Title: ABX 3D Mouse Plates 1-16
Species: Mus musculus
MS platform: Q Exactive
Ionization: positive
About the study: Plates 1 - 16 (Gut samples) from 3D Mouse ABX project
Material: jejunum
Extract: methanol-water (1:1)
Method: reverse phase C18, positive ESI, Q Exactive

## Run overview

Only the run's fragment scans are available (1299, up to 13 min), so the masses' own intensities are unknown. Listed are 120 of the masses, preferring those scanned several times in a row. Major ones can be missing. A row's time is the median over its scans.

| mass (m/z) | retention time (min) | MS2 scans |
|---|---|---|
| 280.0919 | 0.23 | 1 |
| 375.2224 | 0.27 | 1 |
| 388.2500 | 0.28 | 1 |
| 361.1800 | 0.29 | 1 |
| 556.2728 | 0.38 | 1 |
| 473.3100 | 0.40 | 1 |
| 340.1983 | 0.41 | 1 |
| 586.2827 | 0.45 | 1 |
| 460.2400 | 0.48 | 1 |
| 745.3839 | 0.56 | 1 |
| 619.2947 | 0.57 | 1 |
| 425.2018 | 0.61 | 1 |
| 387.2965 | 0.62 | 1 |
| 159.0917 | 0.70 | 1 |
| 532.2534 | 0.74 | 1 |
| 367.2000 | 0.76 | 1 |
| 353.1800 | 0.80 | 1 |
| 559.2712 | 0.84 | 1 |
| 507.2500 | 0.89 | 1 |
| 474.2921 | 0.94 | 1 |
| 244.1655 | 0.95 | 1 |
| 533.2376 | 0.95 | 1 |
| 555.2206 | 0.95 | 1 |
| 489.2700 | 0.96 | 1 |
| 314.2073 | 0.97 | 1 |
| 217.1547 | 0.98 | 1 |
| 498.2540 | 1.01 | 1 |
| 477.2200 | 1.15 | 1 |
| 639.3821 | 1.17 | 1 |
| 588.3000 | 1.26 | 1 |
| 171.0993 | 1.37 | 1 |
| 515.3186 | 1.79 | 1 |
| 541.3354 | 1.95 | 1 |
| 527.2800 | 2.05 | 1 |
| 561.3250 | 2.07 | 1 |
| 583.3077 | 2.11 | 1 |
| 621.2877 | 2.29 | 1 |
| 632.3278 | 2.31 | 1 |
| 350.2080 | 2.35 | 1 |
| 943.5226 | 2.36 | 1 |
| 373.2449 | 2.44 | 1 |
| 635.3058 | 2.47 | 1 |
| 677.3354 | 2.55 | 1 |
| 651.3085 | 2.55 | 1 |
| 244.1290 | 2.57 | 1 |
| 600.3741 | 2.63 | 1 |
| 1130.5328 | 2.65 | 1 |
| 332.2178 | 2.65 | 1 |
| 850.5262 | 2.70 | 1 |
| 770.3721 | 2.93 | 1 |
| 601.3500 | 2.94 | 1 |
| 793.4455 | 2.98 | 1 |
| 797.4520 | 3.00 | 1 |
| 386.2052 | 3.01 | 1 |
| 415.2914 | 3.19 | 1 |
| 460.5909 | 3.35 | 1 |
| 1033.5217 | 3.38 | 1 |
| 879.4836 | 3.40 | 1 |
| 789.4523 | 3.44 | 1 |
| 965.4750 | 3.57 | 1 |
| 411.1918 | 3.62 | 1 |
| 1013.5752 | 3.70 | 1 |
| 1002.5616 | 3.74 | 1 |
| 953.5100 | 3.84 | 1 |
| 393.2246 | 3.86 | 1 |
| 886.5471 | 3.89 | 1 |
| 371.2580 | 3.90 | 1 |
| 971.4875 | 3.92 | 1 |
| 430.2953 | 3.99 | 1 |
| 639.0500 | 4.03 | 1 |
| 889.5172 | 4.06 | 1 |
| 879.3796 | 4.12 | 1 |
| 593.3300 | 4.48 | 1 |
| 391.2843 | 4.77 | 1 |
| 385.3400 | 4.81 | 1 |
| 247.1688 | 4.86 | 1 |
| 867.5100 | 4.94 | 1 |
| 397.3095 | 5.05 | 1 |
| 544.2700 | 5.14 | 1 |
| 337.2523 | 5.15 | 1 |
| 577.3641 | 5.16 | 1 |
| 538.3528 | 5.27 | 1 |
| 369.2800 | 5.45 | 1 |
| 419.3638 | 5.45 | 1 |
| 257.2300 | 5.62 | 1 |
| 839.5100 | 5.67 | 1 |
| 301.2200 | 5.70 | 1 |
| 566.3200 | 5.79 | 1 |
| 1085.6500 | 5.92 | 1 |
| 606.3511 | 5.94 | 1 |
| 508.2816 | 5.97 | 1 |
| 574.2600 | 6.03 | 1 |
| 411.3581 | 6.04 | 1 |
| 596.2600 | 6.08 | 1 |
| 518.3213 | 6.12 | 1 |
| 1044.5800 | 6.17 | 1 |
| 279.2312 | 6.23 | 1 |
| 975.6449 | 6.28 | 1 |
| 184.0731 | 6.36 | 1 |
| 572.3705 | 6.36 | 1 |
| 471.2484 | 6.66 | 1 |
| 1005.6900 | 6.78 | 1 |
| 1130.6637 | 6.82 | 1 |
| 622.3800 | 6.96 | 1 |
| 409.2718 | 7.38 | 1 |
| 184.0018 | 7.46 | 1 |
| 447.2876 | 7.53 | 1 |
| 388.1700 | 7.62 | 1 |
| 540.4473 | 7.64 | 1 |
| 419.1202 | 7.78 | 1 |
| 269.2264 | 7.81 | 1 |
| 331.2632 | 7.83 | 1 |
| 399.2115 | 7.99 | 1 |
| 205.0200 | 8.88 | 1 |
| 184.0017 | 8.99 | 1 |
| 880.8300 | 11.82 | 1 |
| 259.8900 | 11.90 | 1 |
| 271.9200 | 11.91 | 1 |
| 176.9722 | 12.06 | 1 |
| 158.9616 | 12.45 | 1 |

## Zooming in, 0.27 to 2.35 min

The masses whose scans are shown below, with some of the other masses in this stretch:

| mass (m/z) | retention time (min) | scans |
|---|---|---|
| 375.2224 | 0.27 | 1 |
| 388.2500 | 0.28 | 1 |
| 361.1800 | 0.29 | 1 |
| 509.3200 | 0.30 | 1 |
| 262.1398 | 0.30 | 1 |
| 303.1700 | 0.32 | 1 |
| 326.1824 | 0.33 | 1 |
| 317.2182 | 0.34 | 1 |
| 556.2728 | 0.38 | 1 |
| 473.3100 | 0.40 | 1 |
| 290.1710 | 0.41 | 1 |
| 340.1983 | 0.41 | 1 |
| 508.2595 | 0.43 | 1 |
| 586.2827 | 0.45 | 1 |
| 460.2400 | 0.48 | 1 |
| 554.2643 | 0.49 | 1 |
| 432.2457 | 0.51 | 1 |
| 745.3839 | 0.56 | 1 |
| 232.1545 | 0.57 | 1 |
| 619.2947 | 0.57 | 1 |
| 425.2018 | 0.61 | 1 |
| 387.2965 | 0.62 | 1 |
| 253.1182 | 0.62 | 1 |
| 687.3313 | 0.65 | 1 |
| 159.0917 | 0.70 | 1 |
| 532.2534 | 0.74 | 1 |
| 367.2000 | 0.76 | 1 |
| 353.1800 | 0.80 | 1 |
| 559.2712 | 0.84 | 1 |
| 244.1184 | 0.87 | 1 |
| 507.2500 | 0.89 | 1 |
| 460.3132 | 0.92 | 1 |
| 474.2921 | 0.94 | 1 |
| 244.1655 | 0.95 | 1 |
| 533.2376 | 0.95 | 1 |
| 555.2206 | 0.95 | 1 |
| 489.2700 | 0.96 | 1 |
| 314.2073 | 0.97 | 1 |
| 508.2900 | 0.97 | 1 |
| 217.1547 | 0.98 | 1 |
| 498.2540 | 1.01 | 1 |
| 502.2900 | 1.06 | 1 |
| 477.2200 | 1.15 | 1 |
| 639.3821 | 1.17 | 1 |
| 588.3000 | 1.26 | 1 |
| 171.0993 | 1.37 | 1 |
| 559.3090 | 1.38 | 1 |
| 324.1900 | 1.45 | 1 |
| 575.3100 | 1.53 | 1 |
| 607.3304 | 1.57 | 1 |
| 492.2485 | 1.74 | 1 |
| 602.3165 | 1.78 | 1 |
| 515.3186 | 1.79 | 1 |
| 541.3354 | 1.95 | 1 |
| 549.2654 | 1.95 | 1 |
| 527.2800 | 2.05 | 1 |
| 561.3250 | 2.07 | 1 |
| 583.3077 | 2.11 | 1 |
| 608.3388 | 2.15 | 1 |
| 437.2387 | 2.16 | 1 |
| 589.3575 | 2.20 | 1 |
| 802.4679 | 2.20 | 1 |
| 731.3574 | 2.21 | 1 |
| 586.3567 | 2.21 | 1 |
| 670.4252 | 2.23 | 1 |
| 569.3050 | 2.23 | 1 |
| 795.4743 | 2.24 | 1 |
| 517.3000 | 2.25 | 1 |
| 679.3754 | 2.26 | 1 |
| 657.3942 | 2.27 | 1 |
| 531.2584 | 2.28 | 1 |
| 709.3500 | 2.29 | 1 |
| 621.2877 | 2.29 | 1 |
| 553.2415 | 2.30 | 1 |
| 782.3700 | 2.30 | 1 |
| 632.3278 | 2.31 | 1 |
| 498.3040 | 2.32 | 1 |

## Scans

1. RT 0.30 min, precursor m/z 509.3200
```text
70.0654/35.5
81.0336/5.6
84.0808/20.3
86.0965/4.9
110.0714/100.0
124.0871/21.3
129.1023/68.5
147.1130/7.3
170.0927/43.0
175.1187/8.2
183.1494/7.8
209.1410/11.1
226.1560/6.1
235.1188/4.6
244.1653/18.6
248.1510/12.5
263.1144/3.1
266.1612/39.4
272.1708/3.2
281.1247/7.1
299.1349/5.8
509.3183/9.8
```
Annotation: Likely formula C23H40N8O5 ([M+H]+, ion C23H41N8O5+). Confidence 0.95.
Possible structures for C23H40N8O5 [M+H]+ (probability):
NCCCCC(NC(=O)C1CCCN1C(=O)C(CCCCN)NC(=O)C(N)Cc1cnc[nH]1)C(=O)O (in silico): 0.16
NCCCCC(NC(=O)C(N)Cc1cnc[nH]1)C(=O)NC(CCCCN)C(=O)N1CCCC1C(=O)O (in silico): 0.03
not listed: 0.81
Peaks:
70.0654 C4H8N+
81.0336 C5H5O+
84.0808 C5H10N+
86.0965 C5H12N+
110.0714 C5H8N3+
124.0871 C6H10N3+
147.1130 C6H15N2O2+
170.0927 C7H12N3O2+
175.1187 C6H15N4O2+
183.1494 C10H19N2O+
209.1410 C12H19NO2+•
226.1560 C11H20N3O2+
235.1188 C11H15N4O2+
244.1653 C11H22N3O3+
248.1510 C12H18N5O+
266.1612 C12H20N5O2+
281.1247 C12H17N4O4+
299.1349 C12H19N4O5+
509.3183 precursor

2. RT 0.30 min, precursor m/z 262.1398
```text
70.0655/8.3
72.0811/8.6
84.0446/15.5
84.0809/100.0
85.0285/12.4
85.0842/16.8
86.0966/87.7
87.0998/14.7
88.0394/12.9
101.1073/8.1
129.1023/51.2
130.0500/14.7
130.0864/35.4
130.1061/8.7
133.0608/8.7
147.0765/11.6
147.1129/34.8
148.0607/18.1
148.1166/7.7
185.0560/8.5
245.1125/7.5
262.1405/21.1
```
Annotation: Composition C10H20N3O5+; not identified further. Confidence 1.00.
Peaks:
70.0655 C4H8N+
72.0811 C4H10N+
84.0446 C4H6NO+
84.0809 C5H10N+
85.0285 C4H5O2+
86.0966 C5H12N+
88.0394 C3H6NO2+
101.1073 C5H13N2+
130.0500 C5H8NO3+
130.0864 C6H12NO2+
133.0608 C4H9N2O3+
147.0765 C5H11N2O3+
147.1129 C6H15N2O2+
148.0607 C5H10NO4+
185.0560 C7H9N2O4+
245.1125 C10H17N2O5+
262.1405 precursor

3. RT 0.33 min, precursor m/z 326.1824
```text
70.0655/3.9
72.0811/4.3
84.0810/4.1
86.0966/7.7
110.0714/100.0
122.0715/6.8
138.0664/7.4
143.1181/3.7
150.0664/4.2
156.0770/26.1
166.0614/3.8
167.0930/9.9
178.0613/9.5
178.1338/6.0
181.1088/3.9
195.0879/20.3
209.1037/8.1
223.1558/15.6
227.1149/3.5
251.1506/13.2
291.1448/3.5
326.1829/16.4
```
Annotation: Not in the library, but it fragments like Histidinyl-Isoleucine (CCC(C)C(NC(=O)C(N)Cc1cnc[nH]1)C(=O)O) offset by +57.0215 = +C2H3NO. That gives C14H23N5O4 ([M+H]+). The scaffold is a hypothesis.
Peaks:
70.0655 C4H8N+
72.0811 C4H10N+
84.0810 C5H10N+
86.0966 C5H12N+
110.0714 C5H8N3+
138.0664 C6H8N3O+
143.1181 C7H15N2O+
150.0664 C7H8N3O+
156.0770 C6H10N3O2+
166.0614 C7H8N3O2+
167.0930 C7H11N4O+
178.1338 C10H16N3+
195.0879 C8H11N4O2+
223.1558 C11H19N4O+
251.1506 C12H19N4O2+
326.1829 precursor

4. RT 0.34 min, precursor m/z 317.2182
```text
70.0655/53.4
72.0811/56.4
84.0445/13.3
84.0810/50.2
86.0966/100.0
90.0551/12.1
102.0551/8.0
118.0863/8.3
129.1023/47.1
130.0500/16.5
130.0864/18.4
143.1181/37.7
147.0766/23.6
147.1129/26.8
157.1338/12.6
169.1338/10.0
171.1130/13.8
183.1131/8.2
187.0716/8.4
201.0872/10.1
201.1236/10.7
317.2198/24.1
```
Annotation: Likely formula C14H28N4O4 ([M+H]+, ion C14H29N4O4+). Confidence 0.97. Likely class: Polypeptides.
Peaks:
70.0655 C4H8N+
72.0811 C4H10N+
84.0445 C4H6NO+
84.0810 C5H10N+
86.0966 C5H12N+
90.0551 C3H8NO2+
102.0551 C4H8NO2+
118.0863 C5H12NO2+
130.0500 C5H8NO3+
130.0864 C6H12NO2+
143.1181 C7H15N2O+
147.0766 C5H11N2O3+
147.1129 C6H15N2O2+
157.1338 C8H17N2O+
169.1338 C9H17N2O+
171.1130 C8H15N2O2+
183.1131 C9H15N2O2+
187.0716 C7H11N2O4+
201.0872 C8H13N2O4+
201.1236 C9H17N2O3+
317.2198 precursor

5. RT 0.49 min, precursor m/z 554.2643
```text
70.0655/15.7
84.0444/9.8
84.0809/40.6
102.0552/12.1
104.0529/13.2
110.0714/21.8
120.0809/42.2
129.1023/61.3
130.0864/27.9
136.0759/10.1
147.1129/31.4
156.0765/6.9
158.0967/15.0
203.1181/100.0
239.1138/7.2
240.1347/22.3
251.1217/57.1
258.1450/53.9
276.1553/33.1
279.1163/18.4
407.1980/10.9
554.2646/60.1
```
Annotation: Likely formula C25H39N5O7S ([M+H]+, ion C25H40N5O7S+). Confidence 0.98. Likely class: Polypeptides.
Possible structures for C25H39N5O7S [M+H]+ (probability):
CSCCC(NC(=O)C(N)Cc1ccccc1)C(=O)NC(CCC(=O)O)C(=O)NC(CCCCN)C(=O)O (in silico): 0.21
not listed: 0.79
Peaks:
70.0655 C4H8N+
84.0444 C4H6NO+
84.0809 C5H10N+
102.0552 C4H8NO2+
104.0529 C4H10NS+
110.0714 C5H8N3+
120.0809 C8H10N+
130.0864 C6H12NO2+
136.0759 C8H10NO+
147.1129 C6H15N2O2+
156.0765 C6H10N3O2+
158.0967 C11H12N+
203.1181 C12H15N2O+
240.1347 C11H18N3O3+
251.1217 C13H19N2OS+
258.1450 C11H20N3O4+
276.1553 C11H22N3O5+
554.2646 precursor

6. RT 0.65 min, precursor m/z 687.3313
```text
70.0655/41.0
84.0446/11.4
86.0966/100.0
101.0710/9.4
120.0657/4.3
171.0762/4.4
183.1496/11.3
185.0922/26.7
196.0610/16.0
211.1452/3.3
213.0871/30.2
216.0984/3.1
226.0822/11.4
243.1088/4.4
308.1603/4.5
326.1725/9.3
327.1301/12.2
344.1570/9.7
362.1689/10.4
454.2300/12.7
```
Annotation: Likely formula C28H46N8O12 ([M+H]+, ion C28H47N8O12+). Confidence 0.95. Likely class: Polypeptides.
Possible structures for C28H46N8O12 [M+H]+ (probability):
CCC(C)C(NC(=O)C1CCCN1C(=O)C(N)CC(=O)O)C(=O)NC(CCC(N)=O)C(=O)NC(CC(N)=O)C(=O)NC(C(=O)O)C(C)O (in silico): 0.16
not listed: 0.84
Peaks:
70.0655 C4H8N+
84.0446 C4H6NO+
86.0966 C5H12N+
101.0710 C4H9N2O+
120.0657 C4H10NO3+
171.0762 C7H11N2O3+
183.1496 C10H19N2O+
185.0922 C8H13N2O3+
196.0610 C9H10NO4+
213.0871 C9H13N2O4+
226.0822 C9H12N3O4+
308.1603 C15H22N3O4+

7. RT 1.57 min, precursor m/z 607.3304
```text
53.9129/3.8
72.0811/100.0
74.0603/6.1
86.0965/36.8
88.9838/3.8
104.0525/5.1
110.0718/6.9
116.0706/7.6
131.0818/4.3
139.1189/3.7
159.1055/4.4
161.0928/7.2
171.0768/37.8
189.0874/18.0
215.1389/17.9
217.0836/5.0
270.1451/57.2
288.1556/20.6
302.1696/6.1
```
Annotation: Composition C25H47N6O11+; not identified further. Confidence 0.92.
Peaks:
72.0811 C4H10N+
74.0603 C3H8NO+
86.0965 C5H12N+
110.0718 C5H8N3+
116.0706 C5H10NO2+
131.0818 C5H11N2O2+
161.0928 C6H13N2O3+
171.0768 C7H11N2O3+
189.0874 C7H13N2O4+
215.1389 C10H19N2O3+
217.0836 C9H9N6O+
270.1451 C12H20N3O4+
288.1556 C12H22N3O5+

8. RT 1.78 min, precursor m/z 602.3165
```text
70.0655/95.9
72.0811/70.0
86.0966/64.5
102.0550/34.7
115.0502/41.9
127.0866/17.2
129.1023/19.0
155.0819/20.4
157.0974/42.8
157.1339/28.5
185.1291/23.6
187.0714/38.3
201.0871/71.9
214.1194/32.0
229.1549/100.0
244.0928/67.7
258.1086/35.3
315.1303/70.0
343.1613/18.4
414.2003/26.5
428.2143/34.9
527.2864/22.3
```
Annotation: Likely formula C25H43N7O10 ([M+H]+, ion C25H44N7O10+). Confidence 0.97. Likely class: Polypeptides.
Peaks:
70.0655 C4H8N+
72.0811 C4H10N+
86.0966 C5H12N+
102.0550 C4H8NO2+
115.0502 C4H7N2O2+
127.0866 C6H11N2O+
155.0819 C7H11N2O2+
157.0974 C7H13N2O2+
157.1339 C8H17N2O+
185.1291 C9H17N2O2+
187.0714 C7H11N2O4+
201.0871 C8H13N2O4+
214.1194 C9H16N3O3+
229.1549 C11H21N2O3+
244.0928 C9H14N3O5+
258.1086 C10H16N3O5+
428.2143 C18H30N5O7+

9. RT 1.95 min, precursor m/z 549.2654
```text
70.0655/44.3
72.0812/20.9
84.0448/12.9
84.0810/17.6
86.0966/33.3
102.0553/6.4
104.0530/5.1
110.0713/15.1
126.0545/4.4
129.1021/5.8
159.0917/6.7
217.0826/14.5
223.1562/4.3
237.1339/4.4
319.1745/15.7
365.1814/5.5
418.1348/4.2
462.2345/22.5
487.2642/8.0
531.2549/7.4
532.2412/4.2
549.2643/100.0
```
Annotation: Ion C24H41N2O12+; neutral C24H40N2O12, RDBE 6; structure open.
Peaks:
70.0655 C4H8N+
72.0812 C4H10N+
84.0448 C4H6NO+
84.0810 C5H10N+
86.0966 C5H12N+
102.0553 C4H8NO2+
126.0545 C6H8NO2+
159.0917 C10H11N2+
217.0826 C8H13N2O5+
237.1339 C10H21O6+
319.1745 C15H27O7+
365.1814 C16H29O9+
418.1348 C17H24NO11+
462.2345 C21H36NO10+
487.2642 C23H39N2O9+
531.2549 C24H39N2O11+
532.2412 C24H38NO12+
549.2643 precursor

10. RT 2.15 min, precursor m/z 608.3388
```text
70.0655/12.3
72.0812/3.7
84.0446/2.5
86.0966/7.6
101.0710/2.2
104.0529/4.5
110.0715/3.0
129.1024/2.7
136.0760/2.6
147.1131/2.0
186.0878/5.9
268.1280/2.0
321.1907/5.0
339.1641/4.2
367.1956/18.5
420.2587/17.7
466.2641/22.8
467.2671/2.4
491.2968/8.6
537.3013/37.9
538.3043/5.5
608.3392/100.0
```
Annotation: Likely formula C26H47N7O8 ([M+Na]+, ion C26H47N7NaO8+). Confidence 0.71.
Peaks:
70.0655 C4H8N+
72.0812 C4H10N+
84.0446 C4H6NO+
86.0966 C5H12N+
101.0710 C4H9N2O+
110.0715 C5H8N3+
136.0760 C8H10NO+
147.1131 C6H15N2O2+
186.0878 C7H12N3O3+
608.3392 precursor

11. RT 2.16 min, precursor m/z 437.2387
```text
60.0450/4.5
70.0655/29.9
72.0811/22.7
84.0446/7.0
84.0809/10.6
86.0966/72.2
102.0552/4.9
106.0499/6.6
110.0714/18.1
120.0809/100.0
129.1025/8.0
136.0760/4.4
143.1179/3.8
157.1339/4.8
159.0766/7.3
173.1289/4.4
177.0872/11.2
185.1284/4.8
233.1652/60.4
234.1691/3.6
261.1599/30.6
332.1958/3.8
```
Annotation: Likely formula C21H32N4O6 ([M+H]+, ion C21H33N4O6+). Confidence 0.99. Likely class: Polypeptides.
Possible structures for C21H32N4O6 [M+H]+ (probability):
CC(C)CC(NC(=O)C(N)Cc1ccccc1)C(=O)NC(C)C(=O)NC(CO)C(=O)O (in silico): 0.13
CCC(C)C(NC(=O)C(N)Cc1ccccc1)C(=O)NC(C)C(=O)NC(CO)C(=O)O (in silico): 0.04
not listed: 0.83
Peaks:
60.0450 C2H6NO+
70.0655 C4H8N+
72.0811 C4H10N+
84.0446 C4H6NO+
84.0809 C5H10N+
86.0966 C5H12N+
102.0552 C4H8NO2+
106.0499 C3H8NO3+
110.0714 C5H8N3+
120.0809 C8H10N+
136.0760 C8H10NO+
157.1339 C8H17N2O+
159.0766 C6H11N2O3+
173.1289 C8H17N2O2+
177.0872 C6H13N2O4+
185.1284 C9H17N2O2+
233.1652 C14H21N2O+
261.1599 C15H21N2O2+

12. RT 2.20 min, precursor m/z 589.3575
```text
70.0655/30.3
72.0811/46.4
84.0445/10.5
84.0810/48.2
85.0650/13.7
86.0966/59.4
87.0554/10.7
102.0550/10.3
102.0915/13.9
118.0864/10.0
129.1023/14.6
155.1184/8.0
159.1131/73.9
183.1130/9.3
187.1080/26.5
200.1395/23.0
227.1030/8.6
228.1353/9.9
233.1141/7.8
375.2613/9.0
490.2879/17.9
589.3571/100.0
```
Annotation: Small ions: 159.1131 C7H15N2O2+, 155.1184 C8H15N2O+, 118.0864 C5H12NO2+, 102.0915 C5H12NO+, 102.0550 C4H8NO2+, 87.0554 C3H7N2O+, 86.0966 C5H12N+, 85.0650 C5H9O+, 84.0810 C5H10N+, 84.0445 C4H6NO+, 72.0811 C4H10N+, 70.0655 C4H8N+. Commonly read as 86.0966 (leucine or isoleucine immonium), 84.0810 (lysine or pipecolate immonium), 70.0655 (proline immonium), though other structures fit. No formula scored well. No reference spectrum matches.

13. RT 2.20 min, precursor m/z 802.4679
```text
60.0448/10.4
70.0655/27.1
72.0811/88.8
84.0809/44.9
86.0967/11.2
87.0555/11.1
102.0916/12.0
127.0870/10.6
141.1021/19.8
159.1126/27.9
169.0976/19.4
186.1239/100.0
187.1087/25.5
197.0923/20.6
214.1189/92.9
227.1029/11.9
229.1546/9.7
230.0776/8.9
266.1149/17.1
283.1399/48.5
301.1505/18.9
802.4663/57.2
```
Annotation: Small ions: 169.0976 C8H13N2O2+, 127.0870 C6H11N2O+, 102.0916 C5H12NO+, 87.0555 C3H7N2O+, 86.0967 C5H12N+, 84.0809 C5H10N+, 72.0811 C4H10N+, 70.0655 C4H8N+, 60.0448 C2H6NO+. Commonly read as 84.0809 (lysine or pipecolate immonium), 70.0655 (proline immonium), though other structures fit. No formula scored well. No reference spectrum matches.

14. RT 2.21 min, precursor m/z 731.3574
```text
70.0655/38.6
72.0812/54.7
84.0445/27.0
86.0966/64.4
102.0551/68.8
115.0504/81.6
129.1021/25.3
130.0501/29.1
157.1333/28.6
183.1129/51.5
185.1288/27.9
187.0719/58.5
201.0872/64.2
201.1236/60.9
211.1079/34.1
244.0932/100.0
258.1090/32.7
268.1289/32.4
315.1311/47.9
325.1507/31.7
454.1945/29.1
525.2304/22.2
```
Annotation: Likely formula C30H50N8O13 ([M+H]+, ion C30H51N8O13+). Confidence 0.84. Likely class: Polypeptides.
Peaks:
70.0655 C4H8N+
72.0812 C4H10N+
84.0445 C4H6NO+
86.0966 C5H12N+
102.0551 C4H8NO2+
115.0504 C4H7N2O2+
130.0501 C5H8NO3+
157.1333 C8H17N2O+
183.1129 C9H15N2O2+
185.1288 C9H17N2O2+
201.0872 C8H13N2O4+
201.1236 C9H17N2O3+
211.1079 C10H15N2O3+
244.0932 C9H14N3O5+
268.1289 C12H18N3O4+

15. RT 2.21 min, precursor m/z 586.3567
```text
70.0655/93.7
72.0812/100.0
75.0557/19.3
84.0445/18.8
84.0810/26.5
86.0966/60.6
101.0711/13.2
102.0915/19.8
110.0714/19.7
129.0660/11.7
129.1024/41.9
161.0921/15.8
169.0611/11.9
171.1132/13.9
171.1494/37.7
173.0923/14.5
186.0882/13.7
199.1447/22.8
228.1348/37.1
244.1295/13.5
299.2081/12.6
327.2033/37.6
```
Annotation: Elutes with scan 10, and together they fit one molecule, C26H47N7O8, as [M+Na]+ there and [M+H]+ here. That would make the ion C26H48N7O8+.
Peaks:
70.0655 C4H8N+
72.0812 C4H10N+
75.0557 C2H7N2O+
84.0445 C4H6NO+
84.0810 C5H10N+
86.0966 C5H12N+
101.0711 C4H9N2O+
102.0915 C5H12NO+
110.0714 C5H8N3+
129.0660 C5H9N2O2+
161.0921 C6H13N2O3+
169.0611 C7H9N2O3+
171.1132 C8H15N2O2+
171.1494 C9H19N2O+
173.0923 C7H13N2O3+
186.0882 C7H12N3O3+
199.1447 C10H19N2O2+
228.1348 C10H18N3O3+
244.1295 C10H18N3O4+
299.2081 C14H27N4O3+

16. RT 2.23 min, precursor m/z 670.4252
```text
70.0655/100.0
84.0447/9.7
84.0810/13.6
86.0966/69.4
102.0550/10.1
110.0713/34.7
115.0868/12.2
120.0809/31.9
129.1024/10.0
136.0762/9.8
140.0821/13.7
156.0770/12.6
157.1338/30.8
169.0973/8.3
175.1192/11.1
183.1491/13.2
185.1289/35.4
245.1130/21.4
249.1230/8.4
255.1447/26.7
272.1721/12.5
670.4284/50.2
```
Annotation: Best ion formula, uncertain: C30H56N9O8+. Confidence 0.75.
Peaks:
70.0655 C4H8N+
84.0447 C4H6NO+
84.0810 C5H10N+
86.0966 C5H12N+
102.0550 C4H8NO2+
110.0713 C5H8N3+
115.0868 C5H11N2O+
120.0809 C8H10N+
136.0762 C8H10NO+
140.0821 C6H10N3O+
156.0770 C6H10N3O2+
157.1338 C8H17N2O+
169.0973 C8H13N2O2+
175.1192 C6H15N4O2+
183.1491 C10H19N2O+
185.1289 C9H17N2O2+
245.1130 C10H17N2O5+
249.1230 C13H17N2O3+
272.1721 C11H22N5O3+
670.4284 precursor

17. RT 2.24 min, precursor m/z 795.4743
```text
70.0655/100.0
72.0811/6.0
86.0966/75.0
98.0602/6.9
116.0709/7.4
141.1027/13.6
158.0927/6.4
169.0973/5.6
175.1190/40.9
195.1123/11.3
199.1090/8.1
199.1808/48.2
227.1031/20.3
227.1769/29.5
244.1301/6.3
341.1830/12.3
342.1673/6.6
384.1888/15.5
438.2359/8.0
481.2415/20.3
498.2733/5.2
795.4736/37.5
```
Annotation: Best ion formula, uncertain: C36H63N10O10+. Another ion of the same compound would help confirm this. Confidence 0.68.
Peaks:
70.0655 C4H8N+
72.0811 C4H10N+
86.0966 C5H12N+
98.0602 C5H8NO+
116.0709 C5H10NO2+
141.1027 C7H13N2O+
158.0927 C6H12N3O2+
169.0973 C8H13N2O2+
175.1190 C6H15N4O2+
195.1123 C10H15N2O2+
199.1808 C11H23N2O+
227.1031 C10H15N2O4+
795.4736 precursor

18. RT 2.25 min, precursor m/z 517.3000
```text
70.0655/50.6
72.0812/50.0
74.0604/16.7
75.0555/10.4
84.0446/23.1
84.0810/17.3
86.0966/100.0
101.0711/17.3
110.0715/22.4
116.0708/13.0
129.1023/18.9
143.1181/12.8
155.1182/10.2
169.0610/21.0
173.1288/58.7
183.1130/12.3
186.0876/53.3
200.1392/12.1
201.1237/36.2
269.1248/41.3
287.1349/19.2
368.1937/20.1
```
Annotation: Likely formula C22H40N6O8 ([M+H]+, ion C22H41N6O8+). This scan alone may not settle the call. Confidence 0.80.
Peaks:
70.0655 C4H8N+
72.0812 C4H10N+
74.0604 C3H8NO+
75.0555 C2H7N2O+
84.0446 C4H6NO+
84.0810 C5H10N+
86.0966 C5H12N+
101.0711 C4H9N2O+
110.0715 C5H8N3+
116.0708 C5H10NO2+
143.1181 C7H15N2O+
155.1182 C8H15N2O+
169.0610 C7H9N2O3+
173.1288 C8H17N2O2+
183.1130 C9H15N2O2+
186.0876 C7H12N3O3+
200.1392 C9H18N3O2+
201.1237 C9H17N2O3+
269.1248 C11H17N4O4+
287.1349 C11H19N4O5+
368.1937 C16H26N5O5+

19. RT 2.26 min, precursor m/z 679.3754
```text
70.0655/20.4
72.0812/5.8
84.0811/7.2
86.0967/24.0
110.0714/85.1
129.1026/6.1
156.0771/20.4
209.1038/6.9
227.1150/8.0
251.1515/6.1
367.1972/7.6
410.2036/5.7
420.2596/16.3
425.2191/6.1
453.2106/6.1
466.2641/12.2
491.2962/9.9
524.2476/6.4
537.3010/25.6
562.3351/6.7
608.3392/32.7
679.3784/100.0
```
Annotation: Small ions: 156.0771 C6H10N3O2+, 110.0714 C5H8N3+, 86.0967 C5H12N+, 84.0811 C5H10N+, 72.0812 C4H10N+, 70.0655 C4H8N+. Commonly read as 110.0714 (histidine immonium), 86.0967 (leucine or isoleucine immonium), 70.0655 (proline immonium), though other structures fit. No formula scored well. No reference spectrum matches.

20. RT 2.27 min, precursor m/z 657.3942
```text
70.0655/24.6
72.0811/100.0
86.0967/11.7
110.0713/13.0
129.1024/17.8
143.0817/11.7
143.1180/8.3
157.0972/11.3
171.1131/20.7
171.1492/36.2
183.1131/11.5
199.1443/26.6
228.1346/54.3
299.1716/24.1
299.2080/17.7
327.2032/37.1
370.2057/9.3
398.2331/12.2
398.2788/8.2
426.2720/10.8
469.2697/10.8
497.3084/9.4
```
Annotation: Small ions: 171.1131 C8H15N2O2+, 157.0972 C7H13N2O2+, 143.1180 C7H15N2O+, 143.0817 C6H11N2O2+, 110.0713 C5H8N3+, 86.0967 C5H12N+, 72.0811 C4H10N+, 70.0655 C4H8N+. Commonly read as 70.0655 (proline immonium), though other structures fit. No formula scored well. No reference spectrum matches.

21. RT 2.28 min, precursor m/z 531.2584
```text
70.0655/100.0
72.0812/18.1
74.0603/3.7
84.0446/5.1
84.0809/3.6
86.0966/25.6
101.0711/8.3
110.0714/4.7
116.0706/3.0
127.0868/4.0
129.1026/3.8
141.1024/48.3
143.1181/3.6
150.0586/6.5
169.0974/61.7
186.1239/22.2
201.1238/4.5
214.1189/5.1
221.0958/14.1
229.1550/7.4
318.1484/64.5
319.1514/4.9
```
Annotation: Best ion formula, uncertain: C22H39N6O7S+. Confidence 0.70.
Possible structures for C22H38N6O7S [M+H]+ (probability):
CSCCC(NC(=O)C(C)NC(=O)C1CCCN1C(=O)C(NC(=O)C(N)CC(N)=O)C(C)C)C(=O)O (in silico): 0.17
not listed: 0.83
Peaks:
70.0655 C4H8N+
72.0812 C4H10N+
84.0446 C4H6NO+
86.0966 C5H12N+
101.0711 C4H9N2O+
110.0714 C5H8N3+
127.0868 C6H11N2O+
141.1024 C7H13N2O+
150.0586 C5H12NO2S+
169.0974 C8H13N2O2+
186.1239 C8H16N3O2+
201.1238 C9H17N2O3+
214.1189 C9H16N3O3+
229.1550 C11H21N2O3+

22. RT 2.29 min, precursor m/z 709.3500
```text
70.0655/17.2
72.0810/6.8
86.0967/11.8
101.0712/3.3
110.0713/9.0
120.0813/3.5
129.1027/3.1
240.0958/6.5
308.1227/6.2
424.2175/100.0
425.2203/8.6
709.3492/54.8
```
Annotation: Small ions: 110.0713 C5H8N3+, 86.0967 C5H12N+, 72.0810 C4H10N+, 70.0655 C4H8N+. Commonly read as 70.0655 (proline immonium), though other structures fit. No formula scored well. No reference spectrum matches.

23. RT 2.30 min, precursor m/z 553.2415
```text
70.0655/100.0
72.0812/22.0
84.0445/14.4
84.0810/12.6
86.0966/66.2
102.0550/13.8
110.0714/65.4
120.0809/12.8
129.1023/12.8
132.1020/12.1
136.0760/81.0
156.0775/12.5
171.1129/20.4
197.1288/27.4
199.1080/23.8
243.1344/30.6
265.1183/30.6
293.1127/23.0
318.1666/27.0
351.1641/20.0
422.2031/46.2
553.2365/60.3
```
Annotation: Small ions: 171.1129 C8H15N2O2+, 136.0760 C8H10NO+, 132.1020 C6H14NO2+, 120.0809 C8H10N+, 110.0714 C5H8N3+, 102.0550 C4H8NO2+, 86.0966 C5H12N+, 84.0810 C5H10N+, 84.0445 C4H6NO+, 72.0812 C4H10N+, 70.0655 C4H8N+. Commonly read as 136.0760 (tyrosine immonium), 110.0714 (histidine immonium), 86.0966 (leucine or isoleucine immonium), though other structures fit. No formula scored well. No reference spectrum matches.

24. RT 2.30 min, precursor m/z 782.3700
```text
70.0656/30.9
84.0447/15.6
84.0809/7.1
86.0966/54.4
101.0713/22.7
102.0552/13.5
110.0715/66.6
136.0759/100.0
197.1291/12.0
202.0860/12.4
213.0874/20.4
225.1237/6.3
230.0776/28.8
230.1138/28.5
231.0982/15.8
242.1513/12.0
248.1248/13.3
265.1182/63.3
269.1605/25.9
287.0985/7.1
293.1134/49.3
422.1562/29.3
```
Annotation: Small ions: 136.0759 C8H10NO+, 110.0715 C5H8N3+, 102.0552 C4H8NO2+, 101.0713 C4H9N2O+, 86.0966 C5H12N+, 84.0809 C5H10N+, 84.0447 C4H6NO+, 70.0656 C4H8N+. Commonly read as 136.0759 (tyrosine immonium), 110.0715 (histidine immonium), 86.0966 (leucine or isoleucine immonium), though other structures fit. No formula scored well. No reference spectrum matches.

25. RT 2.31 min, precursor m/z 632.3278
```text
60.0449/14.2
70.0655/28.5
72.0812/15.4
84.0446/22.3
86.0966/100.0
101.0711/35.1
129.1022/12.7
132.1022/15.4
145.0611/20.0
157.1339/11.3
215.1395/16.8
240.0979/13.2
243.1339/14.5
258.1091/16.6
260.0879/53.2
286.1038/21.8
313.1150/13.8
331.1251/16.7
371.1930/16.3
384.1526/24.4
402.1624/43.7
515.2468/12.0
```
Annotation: Likely formula C26H45N7O11 ([M+H]+, ion C26H46N7O11+). Confidence 0.75.
Peaks:
60.0449 C2H6NO+
70.0655 C4H8N+
72.0812 C4H10N+
84.0446 C4H6NO+
86.0966 C5H12N+
101.0711 C4H9N2O+
132.1022 C6H14NO2+
145.0611 C5H9N2O3+
157.1339 C8H17N2O+
215.1395 C10H19N2O3+
240.0979 C10H14N3O4+
243.1339 C11H19N2O4+
260.0879 C9H14N3O6+
313.1150 C12H17N4O6+
384.1526 C15H22N5O7+
402.1624 C15H24N5O8+
515.2468 C21H35N6O9+

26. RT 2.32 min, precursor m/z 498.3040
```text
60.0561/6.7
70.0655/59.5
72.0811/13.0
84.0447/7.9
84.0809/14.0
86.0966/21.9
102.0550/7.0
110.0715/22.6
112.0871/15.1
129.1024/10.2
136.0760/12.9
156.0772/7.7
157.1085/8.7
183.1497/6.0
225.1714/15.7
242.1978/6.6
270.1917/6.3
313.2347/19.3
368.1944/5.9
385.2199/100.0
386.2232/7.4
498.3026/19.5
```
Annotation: Small ions: 157.1085 C6H13N4O+, 136.0760 C8H10NO+, 112.0871 C5H10N3+, 110.0715 C5H8N3+, 102.0550 C4H8NO2+, 86.0966 C5H12N+, 84.0809 C5H10N+, 84.0447 C4H6NO+, 72.0811 C4H10N+, 70.0655 C4H8N+. Commonly read as 110.0715 (histidine immonium), 86.0966 (leucine or isoleucine immonium), 70.0655 (proline immonium), though other structures fit. No formula scored well. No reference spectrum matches.

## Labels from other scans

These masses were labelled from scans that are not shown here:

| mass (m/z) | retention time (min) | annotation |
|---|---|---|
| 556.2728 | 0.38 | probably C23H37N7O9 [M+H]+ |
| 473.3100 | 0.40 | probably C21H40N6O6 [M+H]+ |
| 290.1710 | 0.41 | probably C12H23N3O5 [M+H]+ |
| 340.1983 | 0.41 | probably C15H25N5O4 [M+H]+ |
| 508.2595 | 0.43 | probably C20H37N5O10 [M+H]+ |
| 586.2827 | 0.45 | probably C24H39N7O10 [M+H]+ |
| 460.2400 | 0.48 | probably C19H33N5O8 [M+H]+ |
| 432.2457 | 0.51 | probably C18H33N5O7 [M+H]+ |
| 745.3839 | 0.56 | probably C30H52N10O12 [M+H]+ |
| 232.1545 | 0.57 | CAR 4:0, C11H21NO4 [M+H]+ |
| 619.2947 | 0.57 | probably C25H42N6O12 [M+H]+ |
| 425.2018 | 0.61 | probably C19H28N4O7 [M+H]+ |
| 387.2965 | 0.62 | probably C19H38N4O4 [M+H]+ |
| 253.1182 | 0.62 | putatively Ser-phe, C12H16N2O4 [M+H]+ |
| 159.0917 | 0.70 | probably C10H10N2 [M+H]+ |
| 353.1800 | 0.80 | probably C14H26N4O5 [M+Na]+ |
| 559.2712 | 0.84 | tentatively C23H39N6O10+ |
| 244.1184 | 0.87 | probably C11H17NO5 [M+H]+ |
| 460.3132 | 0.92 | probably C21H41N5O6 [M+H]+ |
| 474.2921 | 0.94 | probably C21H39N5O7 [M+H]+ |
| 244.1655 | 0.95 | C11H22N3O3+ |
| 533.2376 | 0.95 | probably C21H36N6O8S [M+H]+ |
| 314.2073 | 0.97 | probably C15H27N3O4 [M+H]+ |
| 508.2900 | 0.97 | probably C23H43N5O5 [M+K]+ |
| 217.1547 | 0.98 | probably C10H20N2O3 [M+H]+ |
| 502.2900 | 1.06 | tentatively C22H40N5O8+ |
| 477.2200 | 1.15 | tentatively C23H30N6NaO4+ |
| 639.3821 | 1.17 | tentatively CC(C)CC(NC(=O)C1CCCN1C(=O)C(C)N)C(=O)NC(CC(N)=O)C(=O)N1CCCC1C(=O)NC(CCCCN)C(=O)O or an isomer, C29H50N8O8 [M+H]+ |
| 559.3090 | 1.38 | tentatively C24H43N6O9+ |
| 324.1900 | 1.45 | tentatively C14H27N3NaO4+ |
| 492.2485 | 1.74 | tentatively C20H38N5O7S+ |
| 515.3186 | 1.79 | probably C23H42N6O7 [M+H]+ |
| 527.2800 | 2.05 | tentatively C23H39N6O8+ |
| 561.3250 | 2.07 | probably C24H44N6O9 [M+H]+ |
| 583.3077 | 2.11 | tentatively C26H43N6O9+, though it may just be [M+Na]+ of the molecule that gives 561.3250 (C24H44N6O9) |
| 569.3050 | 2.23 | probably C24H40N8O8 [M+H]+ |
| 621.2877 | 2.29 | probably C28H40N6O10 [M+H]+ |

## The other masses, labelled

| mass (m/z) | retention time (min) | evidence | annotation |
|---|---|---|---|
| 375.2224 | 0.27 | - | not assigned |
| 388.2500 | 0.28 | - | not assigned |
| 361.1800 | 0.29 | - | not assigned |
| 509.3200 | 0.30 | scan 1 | probably C23H40N8O5 [M+H]+ |
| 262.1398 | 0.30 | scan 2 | C10H20N3O5+ |
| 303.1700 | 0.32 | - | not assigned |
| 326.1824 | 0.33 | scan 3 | probably C14H23N5O4 [M+H]+ |
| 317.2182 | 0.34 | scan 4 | probably C14H28N4O4 [M+H]+ |
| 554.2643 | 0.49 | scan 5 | probably C25H39N5O7S [M+H]+ |
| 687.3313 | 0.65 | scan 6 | probably C28H46N8O12 [M+H]+ |
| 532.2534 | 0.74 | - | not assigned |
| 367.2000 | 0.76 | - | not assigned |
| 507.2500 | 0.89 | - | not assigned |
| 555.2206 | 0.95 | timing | probably [M+Na]+ of the molecule that gives 533.2376 (C21H36N6O8S) |
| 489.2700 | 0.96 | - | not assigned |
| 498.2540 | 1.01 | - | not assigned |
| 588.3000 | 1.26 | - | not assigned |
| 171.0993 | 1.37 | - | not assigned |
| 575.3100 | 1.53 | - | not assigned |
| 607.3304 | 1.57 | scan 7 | C25H47N6O11+ |
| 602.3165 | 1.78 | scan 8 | probably C25H43N7O10 [M+H]+ |
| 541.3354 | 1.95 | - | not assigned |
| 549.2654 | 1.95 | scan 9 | C24H41N2O12+ |
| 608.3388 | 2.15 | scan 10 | probably C26H47N7O8 [M+Na]+ |
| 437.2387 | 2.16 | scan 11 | probably C21H32N4O6 [M+H]+ |
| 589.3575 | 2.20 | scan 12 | not assigned |
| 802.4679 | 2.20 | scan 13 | not assigned |
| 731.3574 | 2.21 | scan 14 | probably C30H50N8O13 [M+H]+ |
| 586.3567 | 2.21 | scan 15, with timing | probably [M+H]+ of the molecule that gives 608.3388 (C26H47N7O8) |
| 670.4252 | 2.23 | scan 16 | tentatively C30H56N9O8+ |
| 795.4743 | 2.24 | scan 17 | tentatively C36H63N10O10+ |
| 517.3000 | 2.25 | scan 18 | probably C22H40N6O8 [M+H]+ |
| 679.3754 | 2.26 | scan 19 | not assigned |
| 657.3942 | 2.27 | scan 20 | not assigned |
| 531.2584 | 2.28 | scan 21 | tentatively C22H39N6O7S+ |
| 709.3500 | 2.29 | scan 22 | not assigned |
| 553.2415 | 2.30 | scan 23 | not assigned |
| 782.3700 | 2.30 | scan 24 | not assigned |
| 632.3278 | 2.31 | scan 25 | probably C26H45N7O11 [M+H]+ |
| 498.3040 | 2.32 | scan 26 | not assigned |

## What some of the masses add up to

- At 0.95 min, 2 masses probably come from one molecule, C21H36N6O8S: 533.2376 [M+H]+ and 555.2206 [M+Na]+.
- At 2.15 min, 2 masses probably come from one molecule, C26H47N7O8: 608.3388 [M+Na]+ and 586.3567 [M+H]+.